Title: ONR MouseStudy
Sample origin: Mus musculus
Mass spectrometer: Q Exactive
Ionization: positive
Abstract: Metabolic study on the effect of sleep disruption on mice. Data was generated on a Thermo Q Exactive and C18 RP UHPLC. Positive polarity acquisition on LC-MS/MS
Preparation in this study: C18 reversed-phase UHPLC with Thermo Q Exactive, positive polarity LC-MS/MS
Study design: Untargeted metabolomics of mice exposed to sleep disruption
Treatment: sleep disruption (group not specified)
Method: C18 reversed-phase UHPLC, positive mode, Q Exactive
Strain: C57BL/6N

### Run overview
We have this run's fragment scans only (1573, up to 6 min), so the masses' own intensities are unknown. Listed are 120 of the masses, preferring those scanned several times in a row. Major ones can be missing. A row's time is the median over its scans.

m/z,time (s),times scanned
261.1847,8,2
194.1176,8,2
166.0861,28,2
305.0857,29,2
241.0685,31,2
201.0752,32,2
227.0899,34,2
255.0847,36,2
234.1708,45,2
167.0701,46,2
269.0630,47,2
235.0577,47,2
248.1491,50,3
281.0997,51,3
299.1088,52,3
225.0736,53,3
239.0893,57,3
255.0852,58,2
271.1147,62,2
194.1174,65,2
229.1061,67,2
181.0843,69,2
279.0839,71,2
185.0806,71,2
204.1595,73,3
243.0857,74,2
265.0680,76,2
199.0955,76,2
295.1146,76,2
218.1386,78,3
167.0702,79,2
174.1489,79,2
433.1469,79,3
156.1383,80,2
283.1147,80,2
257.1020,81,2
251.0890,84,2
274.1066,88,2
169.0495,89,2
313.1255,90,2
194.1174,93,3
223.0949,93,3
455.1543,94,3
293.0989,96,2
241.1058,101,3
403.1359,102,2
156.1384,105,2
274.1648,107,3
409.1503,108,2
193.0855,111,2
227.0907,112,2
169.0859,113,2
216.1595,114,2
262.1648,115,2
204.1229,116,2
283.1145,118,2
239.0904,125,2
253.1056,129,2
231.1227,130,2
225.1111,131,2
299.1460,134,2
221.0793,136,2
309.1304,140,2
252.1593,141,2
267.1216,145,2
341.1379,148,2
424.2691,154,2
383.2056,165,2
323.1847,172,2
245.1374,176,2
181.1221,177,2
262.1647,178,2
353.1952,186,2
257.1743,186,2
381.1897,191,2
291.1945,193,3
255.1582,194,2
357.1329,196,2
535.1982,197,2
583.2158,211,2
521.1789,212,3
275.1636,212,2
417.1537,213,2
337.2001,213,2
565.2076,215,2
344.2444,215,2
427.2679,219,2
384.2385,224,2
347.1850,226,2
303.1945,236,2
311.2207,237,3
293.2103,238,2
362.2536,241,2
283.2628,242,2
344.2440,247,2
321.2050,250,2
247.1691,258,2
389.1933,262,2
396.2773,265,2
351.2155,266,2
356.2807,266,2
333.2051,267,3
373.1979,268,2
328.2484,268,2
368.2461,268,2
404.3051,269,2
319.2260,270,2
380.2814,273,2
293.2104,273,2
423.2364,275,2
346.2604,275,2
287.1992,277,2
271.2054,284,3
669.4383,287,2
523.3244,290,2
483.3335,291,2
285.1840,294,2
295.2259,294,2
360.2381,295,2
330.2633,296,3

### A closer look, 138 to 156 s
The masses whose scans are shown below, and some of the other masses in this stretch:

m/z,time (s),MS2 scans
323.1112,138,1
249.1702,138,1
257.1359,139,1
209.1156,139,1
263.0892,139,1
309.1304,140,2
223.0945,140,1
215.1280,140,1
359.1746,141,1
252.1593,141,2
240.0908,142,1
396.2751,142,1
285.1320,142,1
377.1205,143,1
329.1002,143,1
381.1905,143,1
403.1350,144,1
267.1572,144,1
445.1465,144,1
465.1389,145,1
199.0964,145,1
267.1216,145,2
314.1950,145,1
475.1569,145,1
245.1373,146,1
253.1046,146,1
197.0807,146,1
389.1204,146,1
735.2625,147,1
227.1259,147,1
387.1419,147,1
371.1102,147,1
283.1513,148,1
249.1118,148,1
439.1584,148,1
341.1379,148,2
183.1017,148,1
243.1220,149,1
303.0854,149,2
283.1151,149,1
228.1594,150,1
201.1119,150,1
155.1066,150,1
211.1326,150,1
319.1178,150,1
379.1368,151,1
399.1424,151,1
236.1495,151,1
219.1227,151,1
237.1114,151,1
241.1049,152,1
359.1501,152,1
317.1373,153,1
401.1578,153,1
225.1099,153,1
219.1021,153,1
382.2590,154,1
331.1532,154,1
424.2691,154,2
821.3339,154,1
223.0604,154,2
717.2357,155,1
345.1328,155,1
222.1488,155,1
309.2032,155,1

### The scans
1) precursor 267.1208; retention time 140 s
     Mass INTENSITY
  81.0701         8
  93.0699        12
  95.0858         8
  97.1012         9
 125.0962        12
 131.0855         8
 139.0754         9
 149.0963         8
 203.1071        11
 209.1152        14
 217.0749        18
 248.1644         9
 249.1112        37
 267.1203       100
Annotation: Tentative composition C14H19O5+.
Assigned peaks: 81.0701: C6H9+; 93.0699: C7H9+; 95.0858: C7H11+; 97.1012: C7H13+; 125.0962: C8H13O+; 131.0855: C10H11+; 139.0754: C8H11O2+; 149.0963: C10H13O+; 203.1071: C13H15O2+ (CH2O2 + H2O lost); 249.1112: C14H17O4+ (H2O lost); 267.1203: C14H19O5+ (precursor)

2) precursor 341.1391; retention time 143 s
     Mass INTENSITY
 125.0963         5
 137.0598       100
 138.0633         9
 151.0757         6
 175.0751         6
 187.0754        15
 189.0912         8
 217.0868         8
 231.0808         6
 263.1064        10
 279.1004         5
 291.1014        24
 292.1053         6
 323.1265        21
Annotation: The ion is C20H21O5+.
Assigned peaks: 125.0963: C8H13O+; 137.0598: C8H9O2+; 151.0757: C9H11O2+; 175.0751: C11H11O2+; 187.0754: C12H11O2+; 189.0912: C12H13O2+; 217.0868: C13H13O3+; 231.0808: C17H11O+; 263.1064: C18H15O2+ (C2H6O3 lost); 279.1004: C18H15O3+ (C2H6O2 lost); 291.1014: C19H15O3+; 323.1265: C20H19O4+ (H2O lost)

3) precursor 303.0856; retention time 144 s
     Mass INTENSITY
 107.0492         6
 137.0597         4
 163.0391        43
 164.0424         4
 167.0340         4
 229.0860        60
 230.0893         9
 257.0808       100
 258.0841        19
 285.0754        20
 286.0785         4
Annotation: Ion C16H15O6+, likely [M+H]+ of C16H14O6; structure open.
Assigned peaks: 107.0492: C7H7O+; 137.0597: C8H9O2+; 163.0391: C9H7O3+; 229.0860: C14H13O3+ (C2H2O3 lost); 257.0808: C15H13O4+ (CH2O2 lost); 285.0754: C16H13O5+ (H2O lost)

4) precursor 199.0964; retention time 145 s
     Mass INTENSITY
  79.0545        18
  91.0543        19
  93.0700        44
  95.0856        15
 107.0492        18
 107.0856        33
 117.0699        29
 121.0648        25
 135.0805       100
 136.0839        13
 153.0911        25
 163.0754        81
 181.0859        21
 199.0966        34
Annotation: The ion is C10H15O4+.
Assigned peaks: 79.0545: C6H7+; 91.0543: C7H7+; 93.0700: C7H9+; 95.0856: C7H11+; 107.0492: C7H7O+ (C3H8O3 lost); 107.0856: C8H11+ (C2H4O4 lost); 117.0699: C9H9+; 121.0648: C8H9O+ (C2H6O3 lost); 135.0805: C9H11O+ (CH2O2 + H2O lost); 153.0911: C9H13O2+ (CH2O2 lost); 163.0754: C10H11O2+ (2 H2O lost); 181.0859: C10H13O3+ (H2O lost); 199.0966: C10H15O4+ (precursor)

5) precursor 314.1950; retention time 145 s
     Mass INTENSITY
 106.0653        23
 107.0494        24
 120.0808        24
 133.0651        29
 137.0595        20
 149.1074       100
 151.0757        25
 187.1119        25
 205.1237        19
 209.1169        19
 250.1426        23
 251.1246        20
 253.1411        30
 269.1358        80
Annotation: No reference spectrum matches. No confident formula. Small ions: 120.0808 C8H10N+, 106.0653 C7H8N+. Often a marker: 120.0808 (phenylalanine immonium); isomers are possible.

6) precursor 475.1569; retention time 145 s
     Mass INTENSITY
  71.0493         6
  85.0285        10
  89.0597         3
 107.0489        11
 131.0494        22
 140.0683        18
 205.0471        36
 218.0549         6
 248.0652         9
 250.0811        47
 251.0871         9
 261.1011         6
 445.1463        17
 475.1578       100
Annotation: Ion C22H28NaO10+, likely [M+Na]+ of C22H28O10; structure open.
Assigned peaks: 71.0493: C4H7O+; 85.0285: C4H5O2+; 89.0597: C4H9O2+; 107.0489: C7H7O+; 131.0494: C9H7O+; 205.0471: C9H10NaO4+; 445.1463: C21H26NaO9+ (CH2O lost); 475.1578: C22H28NaO10+ (precursor)

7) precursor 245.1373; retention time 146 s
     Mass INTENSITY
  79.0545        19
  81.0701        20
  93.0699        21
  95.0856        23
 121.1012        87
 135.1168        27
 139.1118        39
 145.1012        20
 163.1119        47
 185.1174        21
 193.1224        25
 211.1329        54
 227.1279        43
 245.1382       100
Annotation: Ion C12H21O5+, likely [M+H]+ of C12H20O5; structure open.
Assigned peaks: 79.0545: C6H7+; 81.0701: C6H9+; 93.0699: C7H9+; 95.0856: C7H11+; 135.1168: C10H15+; 139.1118: C9H15O+; 145.1012: C11H13+; 163.1119: C11H15O+; 185.1174: C10H17O3+ (C2H4O2 lost); 227.1279: C12H19O4+ (H2O lost); 245.1382: C12H21O5+ (precursor)
Possible structures for C12H20O5 [M+H]+ (probability): Pandangolide 1a, CC1CCCCCC(O)C(=O)C(O)CC(=O)O1: 0.09; 6-[5-(carboxymethyl)oxolan-2-yl]hexanoic acid, O=C(O)CCCCCC1CCC(CC(=O)O)O1: 0.05; O=C(O)CCCCCCCC1OC(=O)CC1O: 0.03; none of these: 0.83

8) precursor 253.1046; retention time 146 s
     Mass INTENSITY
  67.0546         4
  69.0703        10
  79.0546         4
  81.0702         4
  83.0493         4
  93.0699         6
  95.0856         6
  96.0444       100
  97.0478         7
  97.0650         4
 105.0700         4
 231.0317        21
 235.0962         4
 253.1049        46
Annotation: Tentative composition C9H13N6O3+.
Assigned peaks: 67.0546: C5H7+; 69.0703: C5H9+; 83.0493: C5H7O+; 96.0444: C5H6NO+; 253.1049: C9H13N6O3+ (precursor)

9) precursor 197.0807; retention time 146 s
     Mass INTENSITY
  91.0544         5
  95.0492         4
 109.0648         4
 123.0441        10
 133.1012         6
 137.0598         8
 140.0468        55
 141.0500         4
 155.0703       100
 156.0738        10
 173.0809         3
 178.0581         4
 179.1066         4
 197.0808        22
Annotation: Tentatively 3',5'-Dimethoxy-4'-hydroxyacetophenone, COc1cc(C(C)=O)cc(OC)c1O (C10H12O4, [M+H]+). Likely class: Organooxygen compounds.
Assigned peaks: 91.0544: C7H7+; 95.0492: C6H7O+; 123.0441: C7H7O2+ (C3H6O2 lost); 137.0598: C8H9O2+ (C2H4O2 lost); 155.0703: C8H11O3+ (C2H2O lost); 197.0808: C10H13O4+ (precursor)
Possible structures for C10H12O4 [M+H]+ (probability): 3',5'-Dimethoxy-4'-hydroxyacetophenone, COc1cc(C(C)=O)cc(OC)c1O: 0.53; 1-(3-hydroxy-4,5-dimethoxyphenyl)ethanone, COc1cc(C(C)=O)cc(O)c1OC: 0.03; none of these: 0.44

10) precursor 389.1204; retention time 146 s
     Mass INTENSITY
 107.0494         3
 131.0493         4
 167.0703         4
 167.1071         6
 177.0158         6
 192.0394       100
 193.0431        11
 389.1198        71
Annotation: Ion C18H22NaO8+, likely [M+Na]+ of C18H22O8; structure open.
Assigned peaks: 131.0493: C9H7O+; 167.0703: C9H11O3+; 167.1071: C10H15O2+; 177.0158: C7H6NaO4+; 389.1198: C18H22NaO8+ (precursor)
Possible structures for C18H22O8 [M+Na]+ (probability): COc1cc(C(O)C(CO)Oc2c(OC)cc(O)cc2OC)ccc1O: 0.14; COc1cc(C(O)COc2c(OC)cc(O)cc2OC)cc(OC)c1O (in silico): 0.03; none of these: 0.83

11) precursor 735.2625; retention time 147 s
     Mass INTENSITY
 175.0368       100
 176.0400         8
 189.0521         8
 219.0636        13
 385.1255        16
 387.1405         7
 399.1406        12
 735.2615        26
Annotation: Tentative composition C37H44NaO14+.
Assigned peaks: 175.0368: C8H8NaO3+; 189.0521: C9H10NaO3+; 735.2615: C37H44NaO14+ (precursor)
Possible structures for C37H44O14 [M+Na]+ (probability): COc1cc(C(O)C(CO)Oc2ccc(C(O)C(CO)Oc3ccc(C(O)C(CO)c4ccc(O)c(OC)c4)cc3OC)cc2OC)ccc1O: 0.13; none of these: 0.87

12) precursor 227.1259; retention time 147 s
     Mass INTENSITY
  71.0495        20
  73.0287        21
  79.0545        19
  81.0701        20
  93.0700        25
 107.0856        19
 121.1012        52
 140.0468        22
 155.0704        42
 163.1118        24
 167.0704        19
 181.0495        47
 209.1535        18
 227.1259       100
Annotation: Elutes with scan 7, and together they fit one molecule, C12H20O5, as [M+H]+ there and [M+H-H2O]+ here. That would make the ion C12H19O4+.
Assigned peaks: 71.0495: C4H7O+; 73.0287: C3H5O2+; 79.0545: C6H7+; 81.0701: C6H9+; 93.0700: C7H9+; 107.0856: C8H11+; 155.0704: C8H11O3+ (C4H8O lost); 163.1118: C11H15O+ (CH2O2 + H2O lost); 167.0704: C9H11O3+ (C3H8O lost); 227.1259: C12H19O4+ (precursor)
Possible structures for C12H18O4 [M+H]+ (probability): C#CCOC(=O)CCCCCCCC(=O)O (in silico): 0.11; none of these: 0.89

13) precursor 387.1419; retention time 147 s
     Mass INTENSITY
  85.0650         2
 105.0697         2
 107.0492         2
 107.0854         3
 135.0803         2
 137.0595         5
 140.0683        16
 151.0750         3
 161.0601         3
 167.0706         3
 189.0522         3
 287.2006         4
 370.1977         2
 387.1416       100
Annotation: Ion C19H24NaO7+, likely [M+Na]+ of C19H24O7; structure open. Another ion of the same compound would help confirm this.
Assigned peaks: 85.0650: C5H9O+; 105.0697: C8H9+; 107.0492: C7H7O+; 107.0854: C8H11+; 135.0803: C9H11O+; 137.0595: C8H9O2+; 151.0750: C9H11O2+; 161.0601: C10H9O2+; 167.0706: C9H11O3+; 189.0522: C9H10NaO3+; 387.1416: C19H24NaO7+ (precursor)

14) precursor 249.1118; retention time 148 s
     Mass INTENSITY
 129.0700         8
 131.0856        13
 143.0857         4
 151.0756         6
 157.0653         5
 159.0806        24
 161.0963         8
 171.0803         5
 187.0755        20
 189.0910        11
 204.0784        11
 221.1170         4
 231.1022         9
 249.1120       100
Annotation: The ion is C14H17O4+.
Assigned peaks: 129.0700: C10H9+; 131.0856: C10H11+; 143.0857: C11H11+; 151.0756: C9H11O2+ (C5H6O2 lost); 157.0653: C11H9O+ (C3H8O3 lost); 159.0806: C11H11O+ (C3H6O3 lost); 161.0963: C11H13O+ (C3H4O3 lost); 171.0803: C12H11O+ (C2H6O3 lost); 187.0755: C12H11O2+ (C2H6O2 lost); 189.0910: C12H13O2+ (C2H4O2 lost); 221.1170: C13H17O3+ (CO lost); 231.1022: C14H15O3+ (H2O lost); 249.1120: C14H17O4+ (precursor)

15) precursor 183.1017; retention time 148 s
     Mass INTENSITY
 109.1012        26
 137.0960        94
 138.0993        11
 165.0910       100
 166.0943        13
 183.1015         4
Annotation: The ion is C10H15O3+.
Assigned peaks: 109.1012: C8H13+ (C2H2O3 lost); 137.0960: C9H13O+ (CH2O2 lost); 165.0910: C10H13O2+ (H2O lost); 183.1015: C10H15O3+ (precursor)

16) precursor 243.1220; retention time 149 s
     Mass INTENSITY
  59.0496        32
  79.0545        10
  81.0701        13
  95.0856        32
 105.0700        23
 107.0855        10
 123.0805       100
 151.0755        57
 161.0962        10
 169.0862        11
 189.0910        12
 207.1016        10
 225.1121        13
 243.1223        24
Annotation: Tentative composition C12H19O5+. Another ion of the same compound would help confirm this.
Assigned peaks: 59.0496: C3H7O+; 79.0545: C6H7+; 81.0701: C6H9+; 95.0856: C7H11+; 105.0700: C8H9+; 107.0855: C8H11+; 123.0805: C8H11O+; 151.0755: C9H11O2+ (C3H8O3 lost); 161.0962: C11H13O+; 169.0862: C9H13O3+ (C3H6O2 lost); 189.0910: C12H13O2+ (3 H2O lost); 207.1016: C12H15O3+ (2 H2O lost); 225.1121: C12H17O4+ (H2O lost); 243.1223: C12H19O5+ (precursor)

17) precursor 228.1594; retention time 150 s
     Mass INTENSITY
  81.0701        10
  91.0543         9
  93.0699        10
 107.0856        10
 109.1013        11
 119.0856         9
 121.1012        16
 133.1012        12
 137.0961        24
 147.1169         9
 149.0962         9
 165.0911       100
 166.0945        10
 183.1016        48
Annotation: Ion C12H22NO3+, likely [M+NH4]+ of C12H18O3; structure open.
Assigned peaks: 81.0701: C6H9+; 91.0543: C7H7+; 93.0699: C7H9+; 107.0856: C8H11+; 109.1013: C8H13+; 119.0856: C9H11+; 137.0961: C9H13O+ (C3H9NO2 lost); 147.1169: C11H15+; 149.0962: C10H13O+; 165.0911: C10H13O2+; 183.1016: C10H15O3+ (C2H7N lost)

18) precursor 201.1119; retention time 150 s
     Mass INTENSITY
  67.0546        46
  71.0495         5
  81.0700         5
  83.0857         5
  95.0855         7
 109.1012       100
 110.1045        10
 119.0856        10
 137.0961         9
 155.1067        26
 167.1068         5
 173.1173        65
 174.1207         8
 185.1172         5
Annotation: The ion is C10H17O4+. May be an in-source fragment.
Assigned peaks: 67.0546: C5H7+; 71.0495: C4H7O+; 81.0700: C6H9+; 83.0857: C6H11+; 95.0855: C7H11+; 109.1012: C8H13+ (C2H4O4 lost); 119.0856: C9H11+; 137.0961: C9H13O+ (CH2O2 + H2O lost); 155.1067: C9H15O2+ (CH2O2 lost); 173.1173: C9H17O3+ (CO lost)

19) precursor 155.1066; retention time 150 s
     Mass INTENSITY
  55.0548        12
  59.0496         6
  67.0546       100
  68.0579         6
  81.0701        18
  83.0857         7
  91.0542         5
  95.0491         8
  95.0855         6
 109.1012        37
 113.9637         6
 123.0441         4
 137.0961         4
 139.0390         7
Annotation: The ion is C9H15O2+. May be an in-source fragment.
Assigned peaks: 55.0548: C4H7+; 59.0496: C3H7O+ (C6H8O lost); 67.0546: C5H7+ (C4H8O2 lost); 81.0701: C6H9+ (C3H6O2 lost); 83.0857: C6H11+ (C3H4O2 lost); 91.0542: C7H7+; 95.0491: C6H7O+ (C3H8O lost); 95.0855: C7H11+ (C2H4O2 lost); 109.1012: C8H13+ (CH2O2 lost); 137.0961: C9H13O+ (H2O lost)

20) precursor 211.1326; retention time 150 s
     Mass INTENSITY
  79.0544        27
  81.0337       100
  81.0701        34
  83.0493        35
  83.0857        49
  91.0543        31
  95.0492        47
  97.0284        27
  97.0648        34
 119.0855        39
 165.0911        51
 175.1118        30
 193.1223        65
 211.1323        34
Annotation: Comes out with scan 17, and the two masses fit one molecule, C12H18O3, as [M+NH4]+ there and [M+H]+ here. That would make the ion C12H19O3+.
Assigned peaks: 79.0544: C6H7+; 81.0337: C5H5O+; 81.0701: C6H9+; 83.0493: C5H7O+; 83.0857: C6H11+; 91.0543: C7H7+; 95.0492: C6H7O+; 97.0284: C5H5O2+; 97.0648: C6H9O+; 119.0855: C9H11+ (C3H8O3 lost); 165.0911: C10H13O2+ (C2H6O lost); 175.1118: C12H15O+ (2 H2O lost); 193.1223: C12H17O2+ (H2O lost); 211.1323: C12H19O3+ (precursor)

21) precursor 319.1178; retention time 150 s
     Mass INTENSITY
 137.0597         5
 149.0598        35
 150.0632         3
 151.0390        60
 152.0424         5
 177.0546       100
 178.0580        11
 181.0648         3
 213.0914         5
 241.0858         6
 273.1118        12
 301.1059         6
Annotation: Ion C17H19O6+, likely [M+H]+ of C17H18O6; structure open.
Assigned peaks: 137.0597: C8H9O2+; 149.0598: C9H9O2+; 151.0390: C8H7O3+; 177.0546: C10H9O3+; 213.0914: C14H13O2+; 241.0858: C15H13O3+ (C2H6O3 lost); 273.1118: C16H17O4+ (CH2O2 lost); 301.1059: C17H17O5+ (H2O lost)
Possible structures for C17H18O6 [M+H]+ (probability): COc1cc(C(=O)C(CO)c2ccc(O)c(OC)c2)ccc1O: 0.41; Erone, COc1cc(C(=O)C(CO)Oc2ccccc2OC)ccc1O: 0.18; COc1ccc(C(=O)C(O)Cc2ccc(O)c(OC)c2)c(O)c1: 0.07; COc1ccc(O)c(C(=O)C(CO)c2ccc(OC)c(O)c2)c1: 0.04; none of these: 0.30

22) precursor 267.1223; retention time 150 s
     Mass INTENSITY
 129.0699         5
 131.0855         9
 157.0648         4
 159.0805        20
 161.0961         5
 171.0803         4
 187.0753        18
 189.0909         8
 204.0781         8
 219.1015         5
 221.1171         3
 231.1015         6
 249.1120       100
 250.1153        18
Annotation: Ion C14H19O5+, likely [M+H]+ of C14H18O5; structure open.
Assigned peaks: 129.0699: C10H9+; 131.0855: C10H11+; 157.0648: C11H9O+; 159.0805: C11H11O+; 161.0961: C11H13O+; 187.0753: C12H11O2+; 189.0909: C12H13O2+ (C2H6O3 lost); 219.1015: C13H15O3+ (CH4O2 lost); 231.1015: C14H15O3+ (2 H2O lost); 249.1120: C14H17O4+ (H2O lost)

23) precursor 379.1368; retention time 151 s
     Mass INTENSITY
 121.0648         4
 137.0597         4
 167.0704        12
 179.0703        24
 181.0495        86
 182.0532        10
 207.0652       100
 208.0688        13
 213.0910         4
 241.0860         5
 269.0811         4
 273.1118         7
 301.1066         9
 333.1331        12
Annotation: Ion C19H23O8+, likely [M+H]+ of C19H22O8; structure open.
Assigned peaks: 121.0648: C8H9O+; 137.0597: C8H9O2+; 167.0704: C9H11O3+; 179.0703: C10H11O3+; 181.0495: C9H9O4+; 207.0652: C11H11O4+; 241.0860: C15H13O3+; 269.0811: C16H13O4+; 273.1118: C16H17O4+; 301.1066: C17H17O5+ (C2H6O3 lost); 333.1331: C18H21O6+ (CH2O2 lost)
Possible structures for C19H22O8 [M+H]+ (probability): COc1cc(C(=O)C(CO)c2cc(OC)c(O)c(OC)c2)cc(OC)c1O: 0.18; COc1cc(C(=O)C(CO)Oc2c(OC)cccc2OC)cc(OC)c1O: 0.07; none of these: 0.75

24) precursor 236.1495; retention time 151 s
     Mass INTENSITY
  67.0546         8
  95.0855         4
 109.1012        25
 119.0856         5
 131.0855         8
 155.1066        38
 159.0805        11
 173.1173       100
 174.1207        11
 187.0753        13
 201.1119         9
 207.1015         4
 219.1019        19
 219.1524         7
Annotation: Ion C10H22NO5+, likely [M+NH4]+ of C10H18O5; structure open.
Assigned peaks: 67.0546: C5H7+; 95.0855: C7H11+; 109.1012: C8H13+; 119.0856: C9H11+; 155.1066: C9H15O2+; 173.1173: C9H17O3+ (CH5NO2 lost); 201.1119: C10H17O4+ (H2O + NH3 lost)
Possible structures for C10H18O5 [M+NH4]+ (probability): 2-Hydroxydecanedioic acid, O=C(O)CCCCCCCC(O)C(=O)O: 0.32; none of these: 0.68

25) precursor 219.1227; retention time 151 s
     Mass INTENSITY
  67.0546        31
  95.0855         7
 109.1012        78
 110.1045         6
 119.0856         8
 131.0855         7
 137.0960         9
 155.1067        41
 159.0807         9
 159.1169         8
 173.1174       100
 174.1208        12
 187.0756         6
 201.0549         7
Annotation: Elutes with scan 24, and together they fit one molecule, C10H18O5, as [M+NH4]+ there and [M+H]+ here. The ion is then C10H19O5+.
Assigned peaks: 67.0546: C5H7+; 95.0855: C7H11+; 109.1012: C8H13+; 119.0856: C9H11+; 137.0960: C9H13O+; 155.1067: C9H15O2+ (CH2O2 + H2O lost); 173.1174: C9H17O3+ (CH2O2 lost)
Possible structures for C10H18O5 [M+H]+ (probability): 2-Hydroxydecanedioic acid, O=C(O)CCCCCCCC(O)C(=O)O: 0.44; none of these: 0.56

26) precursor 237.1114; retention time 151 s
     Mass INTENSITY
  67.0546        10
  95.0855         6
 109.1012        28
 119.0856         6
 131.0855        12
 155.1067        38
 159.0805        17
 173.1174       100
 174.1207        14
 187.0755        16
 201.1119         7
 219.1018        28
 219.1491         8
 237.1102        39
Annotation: The ion is C13H17O4+.
Assigned peaks: 67.0546: C5H7+; 95.0855: C7H11+; 109.1012: C8H13+; 119.0856: C9H11+; 131.0855: C10H11+; 155.1067: C9H15O2+ (C4H2O2 lost); 159.0805: C11H11O+ (C2H6O3 lost); 187.0755: C12H11O2+; 219.1018: C13H15O3+ (H2O lost); 237.1102: C13H17O4+ (precursor)

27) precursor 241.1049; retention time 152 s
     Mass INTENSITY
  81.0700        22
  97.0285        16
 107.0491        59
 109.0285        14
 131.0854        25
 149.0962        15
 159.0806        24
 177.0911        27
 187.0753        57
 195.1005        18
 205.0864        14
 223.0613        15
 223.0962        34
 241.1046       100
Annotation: Comes out with scan 24, and together they fit one molecule, C10H18O5, as [M+NH4]+ there and [M+Na]+ here. So this ion is probably C10H18NaO5+.
Assigned peaks: 81.0700: C6H9+; 97.0285: C5H5O2+; 107.0491: C7H7O+; 109.0285: C6H5O2+; 131.0854: C10H11+; 149.0962: C10H13O+; 195.1005: C9H16NaO3+ (CH2O2 lost); 241.1046: C10H18NaO5+ (precursor)

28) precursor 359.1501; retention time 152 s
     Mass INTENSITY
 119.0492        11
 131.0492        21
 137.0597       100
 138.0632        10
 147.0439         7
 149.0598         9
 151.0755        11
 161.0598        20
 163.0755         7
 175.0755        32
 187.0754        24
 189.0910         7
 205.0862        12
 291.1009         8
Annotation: Tentatively COc1cc(C(O)C(CO)Oc2ccc(C=CCO)cc2OC)ccc1O (C20H24O7, [M+H-H2O]+).
Assigned peaks: 119.0492: C8H7O+; 131.0492: C9H7O+; 137.0597: C8H9O2+; 147.0439: C9H7O2+; 149.0598: C9H9O2+; 151.0755: C9H11O2+; 161.0598: C10H9O2+; 163.0755: C10H11O2+; 175.0755: C11H11O2+; 187.0754: C12H11O2+; 189.0910: C12H13O2+; 205.0862: C12H13O3+; 291.1009: C19H15O3+
Possible structures for C20H24O7 [M+H-H2O]+ (probability): COc1cc(C(O)C(CO)Oc2ccc(C=CCO)cc2OC)ccc1O: 0.57; none of these: 0.43

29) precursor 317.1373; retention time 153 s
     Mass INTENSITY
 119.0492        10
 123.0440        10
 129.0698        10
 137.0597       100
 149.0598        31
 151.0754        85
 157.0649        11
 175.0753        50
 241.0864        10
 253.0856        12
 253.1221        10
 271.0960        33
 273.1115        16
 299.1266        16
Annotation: The ion is C18H21O5+.
Assigned peaks: 119.0492: C8H7O+; 123.0440: C7H7O2+; 129.0698: C10H9+; 137.0597: C8H9O2+; 149.0598: C9H9O2+; 151.0754: C9H11O2+; 157.0649: C11H9O+; 175.0753: C11H11O2+; 241.0864: C15H13O3+ (C3H8O2 lost); 253.0856: C16H13O3+; 253.1221: C17H17O2+ (CH2O2 + H2O lost); 271.0960: C16H15O4+ (C2H6O lost); 273.1115: C16H17O4+ (C2H4O lost); 299.1266: C18H19O4+ (H2O lost)

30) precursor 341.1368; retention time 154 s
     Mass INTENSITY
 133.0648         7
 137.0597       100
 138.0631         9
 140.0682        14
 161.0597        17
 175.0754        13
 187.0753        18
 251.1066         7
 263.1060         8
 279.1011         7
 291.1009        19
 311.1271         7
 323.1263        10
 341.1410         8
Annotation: Elutes with scan 28, and the two masses fit one molecule, C20H24O7, as [M+H-H2O]+ there and [M+H-2H2O]+ here. So this ion is probably C20H21O5+.
Assigned peaks: 133.0648: C9H9O+; 137.0597: C8H9O2+; 161.0597: C10H9O2+; 175.0754: C11H11O2+; 187.0753: C12H11O2+; 251.1066: C17H15O2+ (C3H6O3 lost); 263.1060: C18H15O2+ (C2H6O3 lost); 279.1011: C18H15O3+ (C2H6O2 lost); 291.1009: C19H15O3+; 311.1271: C19H19O4+ (CH2O lost); 323.1263: C20H19O4+ (H2O lost); 341.1410: C20H21O5+ (precursor)

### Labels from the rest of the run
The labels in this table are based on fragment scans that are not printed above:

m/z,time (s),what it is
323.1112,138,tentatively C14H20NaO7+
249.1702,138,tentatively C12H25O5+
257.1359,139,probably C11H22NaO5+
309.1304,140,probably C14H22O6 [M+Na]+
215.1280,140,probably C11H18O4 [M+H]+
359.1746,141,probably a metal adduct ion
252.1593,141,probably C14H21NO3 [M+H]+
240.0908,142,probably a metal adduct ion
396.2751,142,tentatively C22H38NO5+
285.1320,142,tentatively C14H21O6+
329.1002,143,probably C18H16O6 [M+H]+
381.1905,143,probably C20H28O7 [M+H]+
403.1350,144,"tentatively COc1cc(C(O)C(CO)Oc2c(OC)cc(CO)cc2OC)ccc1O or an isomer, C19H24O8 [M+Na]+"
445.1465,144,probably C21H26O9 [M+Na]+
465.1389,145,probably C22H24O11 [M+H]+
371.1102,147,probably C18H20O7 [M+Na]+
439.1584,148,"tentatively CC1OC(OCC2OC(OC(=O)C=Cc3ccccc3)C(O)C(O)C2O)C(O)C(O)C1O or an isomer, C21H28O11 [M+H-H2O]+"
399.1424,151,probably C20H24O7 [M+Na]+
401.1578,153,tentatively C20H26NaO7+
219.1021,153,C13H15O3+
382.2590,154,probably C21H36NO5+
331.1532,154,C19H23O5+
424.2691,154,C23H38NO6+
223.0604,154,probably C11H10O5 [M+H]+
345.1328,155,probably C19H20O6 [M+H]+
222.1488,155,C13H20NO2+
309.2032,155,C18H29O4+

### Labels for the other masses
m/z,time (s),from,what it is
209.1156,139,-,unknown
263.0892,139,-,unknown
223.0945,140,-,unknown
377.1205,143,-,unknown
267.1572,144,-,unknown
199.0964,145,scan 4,C10H15O4+
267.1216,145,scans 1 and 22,probably C14H18O5 [M+H]+
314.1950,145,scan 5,unknown
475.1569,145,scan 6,probably C22H28O10 [M+Na]+
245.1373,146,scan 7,probably C12H20O5 [M+H]+
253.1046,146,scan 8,tentatively C9H13N6O3+
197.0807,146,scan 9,"tentatively 3',5'-Dimethoxy-4'-hydroxyacetophenone, C10H12O4 [M+H]+"
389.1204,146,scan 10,probably C18H22O8 [M+Na]+
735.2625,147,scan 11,tentatively C37H44NaO14+
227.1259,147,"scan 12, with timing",probably [M+H-H2O]+ of the molecule that gives 245.1373 (C12H20O5)
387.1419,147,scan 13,probably C19H24O7 [M+Na]+
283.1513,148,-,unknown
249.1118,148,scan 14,C14H17O4+
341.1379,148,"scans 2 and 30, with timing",probably [M+H-2H2O]+ of the molecule that gives 359.1501 (tentatively COc1cc(C(O)C(CO)Oc2ccc(C=CCO)cc2OC)ccc1O)
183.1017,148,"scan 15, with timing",probably [M+H-2H2O]+ of the molecule that gives 219.1227 (C10H18O5)
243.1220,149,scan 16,tentatively C12H19O5+
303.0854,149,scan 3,probably C16H14O6 [M+H]+
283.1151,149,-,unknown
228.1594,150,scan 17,probably C12H18O3 [M+NH4]+
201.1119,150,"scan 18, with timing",probably [M+H-H2O]+ of the molecule that gives 219.1227 (C10H18O5)
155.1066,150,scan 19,C9H15O2+
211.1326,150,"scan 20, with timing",probably [M+H]+ of the molecule that gives 228.1594 (C12H18O3)
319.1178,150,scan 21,probably C17H18O6 [M+H]+
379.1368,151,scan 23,probably C19H22O8 [M+H]+
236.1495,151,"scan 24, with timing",probably [M+NH4]+ of the molecule that gives 219.1227 (C10H18O5)
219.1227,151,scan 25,probably C10H18O5 [M+H]+
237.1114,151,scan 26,C13H17O4+
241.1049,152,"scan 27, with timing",probably [M+Na]+ of the molecule that gives 219.1227 (C10H18O5)
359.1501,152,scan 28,"tentatively COc1cc(C(O)C(CO)Oc2ccc(C=CCO)cc2OC)ccc1O, C20H24O7 [M+H-H2O]+"
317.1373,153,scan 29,C18H21O5+
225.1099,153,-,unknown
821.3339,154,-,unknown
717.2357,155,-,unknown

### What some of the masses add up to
- At 146 s, 2 masses probably come from one molecule, C12H20O5: 245.1373 [M+H]+ and 227.1259 [M+H-H2O]+.
- At 150 s, 2 masses probably come from one molecule, C12H18O3: 228.1594 [M+NH4]+ and 211.1326 [M+H]+.
- At 151 s, 5 masses probably come from one molecule, C10H18O5: 219.1227 [M+H]+, 241.1049 [M+Na]+, 236.1495 [M+NH4]+, 201.1119 [M+H-H2O]+ and 183.1017 [M+H-2H2O]+.
- At 152 s, 2 masses probably come from one molecule, tentatively COc1cc(C(O)C(CO)Oc2ccc(C=CCO)cc2OC)ccc1O (C20H24O7): 359.1501 [M+H-H2O]+ and 341.1379 [M+H-2H2O]+.